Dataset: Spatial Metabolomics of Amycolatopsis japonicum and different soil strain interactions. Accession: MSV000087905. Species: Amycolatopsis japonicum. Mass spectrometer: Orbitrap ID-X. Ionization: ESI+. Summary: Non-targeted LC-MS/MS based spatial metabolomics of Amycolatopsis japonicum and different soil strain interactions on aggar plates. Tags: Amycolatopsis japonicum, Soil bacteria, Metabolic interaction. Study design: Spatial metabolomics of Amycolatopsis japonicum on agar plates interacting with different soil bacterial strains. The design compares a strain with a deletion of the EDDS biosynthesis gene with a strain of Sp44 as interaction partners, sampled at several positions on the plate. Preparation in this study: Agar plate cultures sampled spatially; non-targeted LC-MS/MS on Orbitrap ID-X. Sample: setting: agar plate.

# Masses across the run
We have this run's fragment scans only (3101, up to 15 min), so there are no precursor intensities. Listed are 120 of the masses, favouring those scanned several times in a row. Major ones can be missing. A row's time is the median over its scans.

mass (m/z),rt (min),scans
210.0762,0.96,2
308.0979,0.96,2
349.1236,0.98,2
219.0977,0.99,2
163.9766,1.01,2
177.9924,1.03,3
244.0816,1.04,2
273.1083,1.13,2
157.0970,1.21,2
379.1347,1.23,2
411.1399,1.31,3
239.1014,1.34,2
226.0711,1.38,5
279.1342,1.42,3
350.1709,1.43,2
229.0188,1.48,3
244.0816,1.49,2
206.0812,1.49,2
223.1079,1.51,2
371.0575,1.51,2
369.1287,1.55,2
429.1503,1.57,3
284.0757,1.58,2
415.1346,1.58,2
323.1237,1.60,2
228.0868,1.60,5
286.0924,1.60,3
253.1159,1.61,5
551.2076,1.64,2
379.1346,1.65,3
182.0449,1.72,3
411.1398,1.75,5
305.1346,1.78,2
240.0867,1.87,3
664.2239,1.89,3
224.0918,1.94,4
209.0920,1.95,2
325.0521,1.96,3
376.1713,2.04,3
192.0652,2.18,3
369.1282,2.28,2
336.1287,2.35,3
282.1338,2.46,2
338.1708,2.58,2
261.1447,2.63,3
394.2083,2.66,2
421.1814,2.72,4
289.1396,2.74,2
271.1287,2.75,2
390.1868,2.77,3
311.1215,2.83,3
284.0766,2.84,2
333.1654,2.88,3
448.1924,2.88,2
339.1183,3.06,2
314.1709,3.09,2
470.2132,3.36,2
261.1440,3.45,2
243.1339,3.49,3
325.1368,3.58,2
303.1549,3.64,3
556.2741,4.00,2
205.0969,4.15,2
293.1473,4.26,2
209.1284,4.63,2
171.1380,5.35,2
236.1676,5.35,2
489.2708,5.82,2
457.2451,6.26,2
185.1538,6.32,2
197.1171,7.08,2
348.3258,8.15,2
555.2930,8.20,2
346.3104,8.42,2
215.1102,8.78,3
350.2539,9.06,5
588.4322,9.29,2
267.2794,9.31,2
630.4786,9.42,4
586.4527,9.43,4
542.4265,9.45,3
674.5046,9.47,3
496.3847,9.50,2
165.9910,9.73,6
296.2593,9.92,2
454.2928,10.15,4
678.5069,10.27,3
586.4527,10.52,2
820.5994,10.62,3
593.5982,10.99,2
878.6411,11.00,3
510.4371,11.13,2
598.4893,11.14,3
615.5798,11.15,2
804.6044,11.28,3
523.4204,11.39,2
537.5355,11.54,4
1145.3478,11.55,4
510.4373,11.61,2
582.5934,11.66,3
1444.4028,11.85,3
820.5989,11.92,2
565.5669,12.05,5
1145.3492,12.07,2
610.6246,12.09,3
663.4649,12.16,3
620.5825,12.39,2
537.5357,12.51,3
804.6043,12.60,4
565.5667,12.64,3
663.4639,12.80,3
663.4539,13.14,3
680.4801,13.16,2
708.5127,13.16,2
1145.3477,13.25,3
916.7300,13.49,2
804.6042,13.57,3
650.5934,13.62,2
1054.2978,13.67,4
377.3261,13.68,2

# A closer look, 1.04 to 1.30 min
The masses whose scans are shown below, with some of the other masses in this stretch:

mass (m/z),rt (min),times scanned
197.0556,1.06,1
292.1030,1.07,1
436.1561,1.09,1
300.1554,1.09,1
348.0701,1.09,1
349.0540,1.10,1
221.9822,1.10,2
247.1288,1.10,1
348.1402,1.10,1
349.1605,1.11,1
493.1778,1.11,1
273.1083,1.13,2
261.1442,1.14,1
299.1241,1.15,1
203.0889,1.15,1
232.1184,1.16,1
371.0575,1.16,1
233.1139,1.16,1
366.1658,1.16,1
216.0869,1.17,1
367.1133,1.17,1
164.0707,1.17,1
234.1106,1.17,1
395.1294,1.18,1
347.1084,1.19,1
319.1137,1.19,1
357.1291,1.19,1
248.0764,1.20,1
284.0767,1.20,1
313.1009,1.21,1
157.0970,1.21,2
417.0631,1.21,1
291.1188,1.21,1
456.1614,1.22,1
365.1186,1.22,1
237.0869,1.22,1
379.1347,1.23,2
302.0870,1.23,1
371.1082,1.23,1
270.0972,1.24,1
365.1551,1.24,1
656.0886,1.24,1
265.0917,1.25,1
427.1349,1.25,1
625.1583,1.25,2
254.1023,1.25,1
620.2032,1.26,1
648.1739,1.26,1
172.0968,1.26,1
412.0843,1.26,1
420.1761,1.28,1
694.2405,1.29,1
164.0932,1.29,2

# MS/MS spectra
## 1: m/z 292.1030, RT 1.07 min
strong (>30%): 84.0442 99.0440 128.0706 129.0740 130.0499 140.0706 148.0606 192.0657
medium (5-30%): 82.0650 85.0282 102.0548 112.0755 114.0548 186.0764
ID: Ion formula C11H18NO8+; adduct and structure open. Estimated probability 1.00. Class: Carboxylic acids and derivatives.

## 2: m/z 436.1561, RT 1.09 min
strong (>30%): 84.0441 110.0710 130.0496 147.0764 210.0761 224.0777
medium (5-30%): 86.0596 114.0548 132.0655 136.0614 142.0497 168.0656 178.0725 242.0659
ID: Fragments with one fitting formula: 147.0764 C5H11N2O3+, 142.0497 C6H8NO3+, 130.0496 C5H8NO3+, 110.0710 C5H8N3+, 84.0441 C4H6NO+. Often a marker: 110.0710 (histidine immonium), 84.0441 (glutamate or glutamine fragment); isomers are possible.

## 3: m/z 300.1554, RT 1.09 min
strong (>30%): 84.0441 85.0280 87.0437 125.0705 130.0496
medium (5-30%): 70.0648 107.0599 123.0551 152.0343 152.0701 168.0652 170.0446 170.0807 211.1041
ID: Tentative formulas, best first: C13H22N3O5+ 0.69. The first would be C13H21N3O5 as [M+H]+. Fragments with one fitting formula: 130.0496 C5H8NO3+, 125.0705 C6H9N2O+, 87.0437 C4H7O2+, 85.0280 C4H5O2+, 84.0441 C4H6NO+. Often a marker: 84.0441 (glutamate or glutamine fragment); isomers are possible.

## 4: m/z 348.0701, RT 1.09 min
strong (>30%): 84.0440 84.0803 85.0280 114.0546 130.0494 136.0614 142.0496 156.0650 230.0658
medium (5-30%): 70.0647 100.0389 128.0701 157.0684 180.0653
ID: Ion formula C10H15N5O7P+; adduct and structure open. A better scan would help confirm this. Estimated probability 0.95.

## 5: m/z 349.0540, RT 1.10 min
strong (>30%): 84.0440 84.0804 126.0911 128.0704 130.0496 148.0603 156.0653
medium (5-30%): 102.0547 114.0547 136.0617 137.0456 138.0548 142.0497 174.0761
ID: Tentative formulas, best first: C10H14N4O8P+ 0.75. The first would be C10H13N4O8P as [M+H]+. Assuming C10H14N4O8P+: fragment formulas: 156.0653 C7H10NO3+, 84.0804 C5H10N+, 84.0440 C4H6NO+.

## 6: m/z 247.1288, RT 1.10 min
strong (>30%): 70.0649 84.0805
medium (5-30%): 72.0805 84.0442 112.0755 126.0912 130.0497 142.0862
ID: Assigned product ions: 126.0912 C7H12NO+, 84.0805 C5H10N+, 70.0649 C4H8N+. Ion C10H19N2O5+, likely [M+H]+ of C10H18N2O5; structure open. Estimated probability 0.83. Class: Carboxylic acids and derivatives.

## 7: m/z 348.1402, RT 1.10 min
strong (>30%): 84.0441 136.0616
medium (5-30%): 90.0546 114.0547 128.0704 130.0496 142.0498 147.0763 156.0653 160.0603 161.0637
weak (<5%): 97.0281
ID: Assigned product ions: 142.0498 C6H8NO3+, 130.0496 C5H8NO3+, 84.0441 C4H6NO+. Best ion formula, uncertain: C13H22N3O8+.

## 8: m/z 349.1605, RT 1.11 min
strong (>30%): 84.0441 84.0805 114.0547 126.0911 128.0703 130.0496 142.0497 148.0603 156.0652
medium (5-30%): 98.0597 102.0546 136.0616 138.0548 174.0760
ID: Fragment formulas: 156.0652 C7H10NO3+, 126.0911 C7H12NO+, 84.0805 C5H10N+, 84.0441 C4H6NO+. Best ion formula, uncertain: C14H25N2O8+. Estimated probability 0.65.

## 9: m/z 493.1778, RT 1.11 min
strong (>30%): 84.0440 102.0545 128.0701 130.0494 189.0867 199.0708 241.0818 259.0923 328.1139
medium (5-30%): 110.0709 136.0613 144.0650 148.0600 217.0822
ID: Best ion formula, uncertain: C18H29N4O12+. Estimated probability 0.63.

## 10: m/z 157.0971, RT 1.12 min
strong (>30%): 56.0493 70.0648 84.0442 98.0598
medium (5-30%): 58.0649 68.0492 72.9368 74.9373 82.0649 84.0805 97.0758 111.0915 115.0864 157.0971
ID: Ion C7H13N2O2+, likely [M+H]+ of C7H12N2O2; structure open. Estimated probability 0.90.

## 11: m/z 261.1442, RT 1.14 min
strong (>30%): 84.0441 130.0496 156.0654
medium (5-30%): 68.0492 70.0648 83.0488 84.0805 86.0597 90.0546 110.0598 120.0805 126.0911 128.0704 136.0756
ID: Ion C11H21N2O5+, likely [M+H]+ of C11H20N2O5; structure open. Estimated probability 0.92.
Possible structures for C11H20N2O5 [M+H]+ (probability): 8% CC(C)NC(CCC(=O)NC(C)C(=O)O)C(=O)O (in silico) | 3% CC(C)CC(NC(CCC(N)=O)C(=O)O)C(=O)O | 89% none of these

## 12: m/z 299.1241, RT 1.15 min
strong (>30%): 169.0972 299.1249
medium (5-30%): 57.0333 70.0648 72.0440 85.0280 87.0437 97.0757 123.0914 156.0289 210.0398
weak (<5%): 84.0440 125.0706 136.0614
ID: Fragment formulas: 169.0972 C8H13N2O2+, 156.0289 C6H6NO4+, 123.0914 C7H11N2+, 85.0280 C4H5O2+. Ion formula C13H19N2O6+; adduct and structure open. Estimated probability 1.00. Class: Carboxylic acids and derivatives.

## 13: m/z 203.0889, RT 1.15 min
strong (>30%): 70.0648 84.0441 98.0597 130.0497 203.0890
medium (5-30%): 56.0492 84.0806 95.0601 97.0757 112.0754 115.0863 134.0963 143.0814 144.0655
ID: Fragments with one fitting formula: 130.0497 C5H8NO3+, 98.0597 C5H8NO+, 84.0441 C4H6NO+, 70.0648 C4H8N+, 56.0492 C3H6N+. Often a marker: 84.0441 (glutamate or glutamine fragment), 70.0648 (proline immonium); isomers are possible.

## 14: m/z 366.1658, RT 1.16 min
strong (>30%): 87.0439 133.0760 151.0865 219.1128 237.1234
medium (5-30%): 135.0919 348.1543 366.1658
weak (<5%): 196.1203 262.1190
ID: Best formula C17H23N3O6 as [M+H]+; not identified further.

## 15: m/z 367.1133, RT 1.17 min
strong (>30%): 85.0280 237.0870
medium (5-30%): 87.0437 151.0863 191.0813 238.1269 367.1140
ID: Losses from the precursor: C6H8O6 to 191.0813. Fragments with one fitting formula: 151.0863 C8H11N2O+, 87.0437 C4H7O2+, 85.0280 C4H5O2+.

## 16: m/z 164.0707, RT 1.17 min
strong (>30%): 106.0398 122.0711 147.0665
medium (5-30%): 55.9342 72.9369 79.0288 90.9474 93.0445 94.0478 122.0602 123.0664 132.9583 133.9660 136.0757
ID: Best ion formula, uncertain: C9H10NO2+.

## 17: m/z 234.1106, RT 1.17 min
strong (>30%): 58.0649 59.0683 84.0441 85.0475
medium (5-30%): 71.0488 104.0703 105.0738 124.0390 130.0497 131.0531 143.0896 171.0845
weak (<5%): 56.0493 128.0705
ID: Fragments with one fitting formula: 130.0497 C5H8NO3+, 104.0703 C4H10NO2+, 84.0441 C4H6NO+, 71.0488 C4H7O+, 58.0649 C3H8N+. Often a marker: 84.0441 (glutamate or glutamine fragment); isomers are possible.

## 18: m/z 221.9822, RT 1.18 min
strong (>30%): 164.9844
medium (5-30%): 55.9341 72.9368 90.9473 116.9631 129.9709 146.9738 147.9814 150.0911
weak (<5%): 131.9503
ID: Likely inorganic or metal-containing ion. Estimated probability 0.80.

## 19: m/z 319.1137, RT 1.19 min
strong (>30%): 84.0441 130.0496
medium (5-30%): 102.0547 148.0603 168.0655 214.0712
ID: Ion C12H19N2O8+, likely [M+H]+ of C12H18N2O8; structure open. Estimated probability 0.99. Class: Carboxylic acids and derivatives.
Possible structures for C12H18N2O8 [M+H]+ (probability): 19% CC(=O)NC(CCC(=O)NC(CCC(=O)O)C(=O)O)C(=O)O (in silico) | 4% CC(=O)NC(CCC(=O)O)C(=O)NC(CCC(=O)O)C(=O)O | 77% none of these

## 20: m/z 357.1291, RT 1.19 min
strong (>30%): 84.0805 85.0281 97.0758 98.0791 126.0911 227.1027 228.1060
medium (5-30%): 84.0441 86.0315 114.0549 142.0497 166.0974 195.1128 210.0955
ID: Fragments with one fitting formula: 142.0497 C6H8NO3+, 126.0911 C7H12NO+, 97.0758 C5H9N2+, 85.0281 C4H5O2+, 84.0805 C5H10N+. Often a marker: 84.0805 (lysine or pipecolate immonium); isomers are possible.

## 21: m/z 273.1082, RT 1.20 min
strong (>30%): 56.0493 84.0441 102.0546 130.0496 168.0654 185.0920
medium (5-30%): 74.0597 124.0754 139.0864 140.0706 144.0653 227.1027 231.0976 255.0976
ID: Ion formula C11H17N2O6+; adduct and structure open. Estimated probability 1.00. Class: Carboxylic acids and derivatives.

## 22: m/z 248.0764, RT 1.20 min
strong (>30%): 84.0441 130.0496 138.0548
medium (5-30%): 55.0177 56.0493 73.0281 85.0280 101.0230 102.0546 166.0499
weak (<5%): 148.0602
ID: [M+H]+ of C9H13NO7; best candidate, uncertain: N(2)-Succinylglutamate, O=C(O)CCC(=O)NC(CCC(=O)O)C(=O)O. Estimated probability 0.64. Class: Carboxylic acids and derivatives.
Possible structures for C9H13NO7 [M+H]+ (probability): 64% N(2)-Succinylglutamate, O=C(O)CCC(=O)NC(CCC(=O)O)C(=O)O | 36% none of these

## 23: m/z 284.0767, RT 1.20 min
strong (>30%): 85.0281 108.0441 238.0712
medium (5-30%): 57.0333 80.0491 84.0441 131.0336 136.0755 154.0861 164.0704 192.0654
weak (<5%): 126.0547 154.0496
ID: Ion formula C12H14NO7+; adduct and structure open. Estimated probability 0.99.

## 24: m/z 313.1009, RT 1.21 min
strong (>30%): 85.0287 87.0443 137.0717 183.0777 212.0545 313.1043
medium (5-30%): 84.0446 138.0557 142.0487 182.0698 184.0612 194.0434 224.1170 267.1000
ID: Best ion formula, uncertain: C11H18N2NaO7+. This ion alone may not settle the call. Estimated probability 0.51.

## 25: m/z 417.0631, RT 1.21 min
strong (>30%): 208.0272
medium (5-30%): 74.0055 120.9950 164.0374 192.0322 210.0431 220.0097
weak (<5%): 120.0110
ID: Best ion formula, uncertain: C12H21N2O10S2+. Estimated probability 0.66.
Possible structures for C12H20N2O10S2 [M+H]+ (probability): 29% O=C(NC(CSSCC(NC(=O)C(O)CO)C(=O)O)C(=O)O)C(O)CO | 3% NC(CSSCC(C(=O)O)N(C(=O)C(O)CO)C(=O)C(O)CO)C(=O)O | 68% none of these

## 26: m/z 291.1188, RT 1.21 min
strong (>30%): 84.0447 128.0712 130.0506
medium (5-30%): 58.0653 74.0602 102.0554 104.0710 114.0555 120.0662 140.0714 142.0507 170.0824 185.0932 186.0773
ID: Assigned product ions: 130.0506 C5H8NO3+, 128.0712 C6H10NO2+, 84.0447 C4H6NO+, 74.0602 C3H8NO+. Ion C11H19N2O7+, likely [M+H]+ of C11H18N2O7; structure open. Estimated probability 0.98. Class: Carboxylic acids and derivatives.
Possible structures for C11H18N2O7 [M+H]+ (probability): 13% CC(=O)NC(CCC(=O)NC(C(=O)O)C(C)O)C(=O)O (in silico) | 87% none of these

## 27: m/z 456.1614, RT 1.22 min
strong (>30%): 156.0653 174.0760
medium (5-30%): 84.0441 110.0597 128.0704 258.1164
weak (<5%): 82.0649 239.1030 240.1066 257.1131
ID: Tentative formulas, best first: C19H26N3O10+ 0.66. The first would be C19H25N3O10 as [M+H]+. Assuming C19H26N3O10+: fragment formulas: 174.0760 C7H12NO4+, 156.0653 C7H10NO3+, 128.0704 C6H10NO2+, 110.0597 C6H8NO+, 84.0441 C4H6NO+, 82.0649 C5H8N+.

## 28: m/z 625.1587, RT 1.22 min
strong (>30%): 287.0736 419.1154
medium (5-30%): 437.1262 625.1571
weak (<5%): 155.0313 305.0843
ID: Ion C22H34NaO19+, likely [M+Na]+ of C22H34O19; structure open. Estimated probability 0.82. Class: Organooxygen compounds.
Possible structures for C22H34O19 [M+Na]+ (probability): 46% Ribocitrin, O=C(O)CCC(CC(=O)O)(OC1OC(CO)C(OC2OC(CO)C(O)C2OC2OC(CO)C(O)C2O)C1O)C(=O)O | 18% O=C(O)CCC(CC(=O)O)(OC1OC(CO)C(OC2OC(CO)C(O)C2O)C1OC1OC(CO)C(O)C1O)C(=O)O | 36% none of these

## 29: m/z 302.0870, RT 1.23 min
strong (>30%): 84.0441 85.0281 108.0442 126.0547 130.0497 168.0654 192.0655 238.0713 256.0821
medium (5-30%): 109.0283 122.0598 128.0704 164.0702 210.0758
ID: Ion C12H16NO8+, likely [M+H]+ of C12H15NO8; structure open. Estimated probability 0.93. Class: Carboxylic acids and derivatives.

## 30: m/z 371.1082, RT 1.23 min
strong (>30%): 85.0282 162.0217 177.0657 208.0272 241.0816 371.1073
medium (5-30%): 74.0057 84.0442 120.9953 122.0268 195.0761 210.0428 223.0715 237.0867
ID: Ion C15H19N2O9+, likely [M+H]+ of C15H18N2O9; structure open. A better scan would help confirm this. Estimated probability 0.77.

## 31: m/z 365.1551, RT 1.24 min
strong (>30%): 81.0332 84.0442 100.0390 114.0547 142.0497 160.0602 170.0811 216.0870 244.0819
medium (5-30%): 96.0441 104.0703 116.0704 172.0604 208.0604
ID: Best ion formula, uncertain: C14H25N2O9+. This ion alone may not settle the call. Estimated probability 0.56.

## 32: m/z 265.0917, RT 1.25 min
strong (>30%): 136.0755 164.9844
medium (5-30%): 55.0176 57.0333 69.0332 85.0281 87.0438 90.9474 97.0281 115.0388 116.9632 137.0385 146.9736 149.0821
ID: Losses from the precursor: C6H12O6 to 85.0281. Fragments with one fitting formula: 136.0755 C8H10NO+, 97.0281 C5H5O2+, 85.0281 C4H5O2+, 69.0332 C4H5O+, 57.0333 C3H5O+. Often a marker: 136.0755 (tyrosine immonium); isomers are possible.

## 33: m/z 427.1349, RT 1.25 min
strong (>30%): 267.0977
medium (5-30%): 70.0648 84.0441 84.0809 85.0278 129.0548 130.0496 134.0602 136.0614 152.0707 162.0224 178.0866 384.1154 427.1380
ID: Fragments with one fitting formula: 152.0707 C8H10NO2+, 136.0614 C5H6N5+, 130.0496 C5H8NO3+, 84.0441 C4H6NO+, 70.0648 C4H8N+.

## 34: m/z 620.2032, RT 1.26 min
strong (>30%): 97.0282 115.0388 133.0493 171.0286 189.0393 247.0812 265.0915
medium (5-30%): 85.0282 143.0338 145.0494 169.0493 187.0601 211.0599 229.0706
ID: Elutes with scan 28, and together they fit one molecule, C22H34O19, as [M+Na]+ there and [M+NH4]+ here. The ion is then C22H38NO19+.
Possible structures for C22H34O19 [M+NH4]+ (probability): 43% Ribocitrin, O=C(O)CCC(CC(=O)O)(OC1OC(CO)C(OC2OC(CO)C(O)C2OC2OC(CO)C(O)C2O)C1O)C(=O)O | 11% O=C(O)CCC(CC(=O)O)(OC1OC(CO)C(OC2OC(CO)C(O)C2O)C1OC1OC(CO)C(O)C1O)C(=O)O | 46% none of these

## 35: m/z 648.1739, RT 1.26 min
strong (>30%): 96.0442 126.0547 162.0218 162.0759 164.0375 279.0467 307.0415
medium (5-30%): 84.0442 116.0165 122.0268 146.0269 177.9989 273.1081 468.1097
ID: Losses from the precursor: C6H12O6 to 468.1097. Fragments with one fitting formula: 162.0759 C6H12NO4+, 126.0547 C6H8NO2+, 96.0442 C5H6NO+, 84.0442 C4H6NO+. Often a marker: 84.0442 (glutamate or glutamine fragment); isomers are possible.

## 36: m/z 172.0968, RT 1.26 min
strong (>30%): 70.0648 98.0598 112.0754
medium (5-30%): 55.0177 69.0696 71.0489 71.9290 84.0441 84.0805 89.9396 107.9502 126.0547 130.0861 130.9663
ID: Fragment formulas: 126.0547 C6H8NO2+, 112.0754 C6H10NO+, 98.0598 C5H8NO+, 70.0648 C4H8N+. Ion formula C8H14NO3+; adduct and structure open. Estimated probability 0.97.

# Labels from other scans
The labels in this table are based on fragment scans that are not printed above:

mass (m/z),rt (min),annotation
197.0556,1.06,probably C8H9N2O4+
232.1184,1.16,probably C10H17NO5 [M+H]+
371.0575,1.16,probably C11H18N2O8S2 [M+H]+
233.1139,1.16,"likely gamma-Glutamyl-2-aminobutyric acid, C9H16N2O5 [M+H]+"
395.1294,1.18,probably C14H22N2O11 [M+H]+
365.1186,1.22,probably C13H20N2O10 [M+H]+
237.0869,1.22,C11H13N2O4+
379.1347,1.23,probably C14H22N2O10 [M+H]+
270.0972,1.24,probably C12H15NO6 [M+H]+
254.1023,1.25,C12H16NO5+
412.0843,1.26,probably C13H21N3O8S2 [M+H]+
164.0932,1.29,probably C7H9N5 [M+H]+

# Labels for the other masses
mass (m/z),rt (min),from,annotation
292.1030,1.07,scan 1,C11H18NO8+
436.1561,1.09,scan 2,no label
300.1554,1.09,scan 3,no label
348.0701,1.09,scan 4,probably C10H15N5O7P+
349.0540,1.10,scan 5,no label
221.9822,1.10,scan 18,probably an inorganic or metal-containing ion
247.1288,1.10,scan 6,probably C10H18N2O5 [M+H]+
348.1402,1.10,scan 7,tentatively C13H22N3O8+
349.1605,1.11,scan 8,tentatively C14H25N2O8+
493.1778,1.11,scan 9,tentatively C18H29N4O12+
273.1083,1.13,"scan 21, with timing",probably [M+H-H2O]+ of the molecule that gives 291.1188 (C11H18N2O7)
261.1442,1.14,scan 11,probably C11H20N2O5 [M+H]+
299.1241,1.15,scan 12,C13H19N2O6+
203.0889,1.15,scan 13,no label
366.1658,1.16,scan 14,probably C17H23N3O6 [M+H]+
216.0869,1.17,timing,probably [M+H-NH3]+ of the molecule that gives 233.1139 (likely gamma-Glutamyl-2-aminobutyric acid)
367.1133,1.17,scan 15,no label
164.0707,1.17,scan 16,tentatively C9H10NO2+
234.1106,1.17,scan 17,no label
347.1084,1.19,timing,probably [M+H-H2O]+ of the molecule that gives 365.1186 (C13H20N2O10)
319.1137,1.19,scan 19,probably C12H18N2O8 [M+H]+
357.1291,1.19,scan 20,no label
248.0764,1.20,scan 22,"tentatively N(2)-Succinylglutamate, C9H13NO7 [M+H]+"
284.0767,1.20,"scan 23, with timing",probably [M+H-H2O]+ of the molecule that gives 302.0870 (C12H15NO8)
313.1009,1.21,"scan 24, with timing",probably [M+Na]+ of the molecule that gives 291.1188 (C11H18N2O7)
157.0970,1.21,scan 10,probably C7H12N2O2 [M+H]+
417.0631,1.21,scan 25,tentatively C12H21N2O10S2+
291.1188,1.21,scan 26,probably C11H18N2O7 [M+H]+
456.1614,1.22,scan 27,no label
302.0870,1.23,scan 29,probably C12H15NO8 [M+H]+
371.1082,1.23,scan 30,probably C15H18N2O9 [M+H]+
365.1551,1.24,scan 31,tentatively C14H25N2O9+
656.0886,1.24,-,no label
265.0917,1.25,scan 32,no label
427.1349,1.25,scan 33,no label
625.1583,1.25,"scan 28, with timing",probably [M+Na]+ of the molecule that gives 620.2032 (C22H34O19)
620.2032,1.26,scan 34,probably C22H34O19 [M+NH4]+
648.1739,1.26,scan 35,no label
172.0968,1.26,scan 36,C8H14NO3+
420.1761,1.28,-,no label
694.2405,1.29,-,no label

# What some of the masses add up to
- At 1.16 min, 2 masses probably come from one molecule, likely gamma-Glutamyl-2-aminobutyric acid (C9H16N2O5): 233.1139 [M+H]+ and 216.0869 [M+H-NH3]+.
- At 1.21 min, 3 masses probably come from one molecule, C11H18N2O7: 291.1188 [M+H]+, 313.1009 [M+Na]+ and 273.1083 [M+H-H2O]+.
- At 1.22 min, 2 masses probably come from one molecule, C13H20N2O10: 365.1186 [M+H]+ and 347.1084 [M+H-H2O]+.
- At 1.23 min, 2 masses probably come from one molecule, C12H15NO8: 302.0870 [M+H]+ and 284.0767 [M+H-H2O]+.
- At 1.26 min, 2 masses probably come from one molecule, C22H34O19: 620.2032 [M+NH4]+ and 625.1583 [M+Na]+.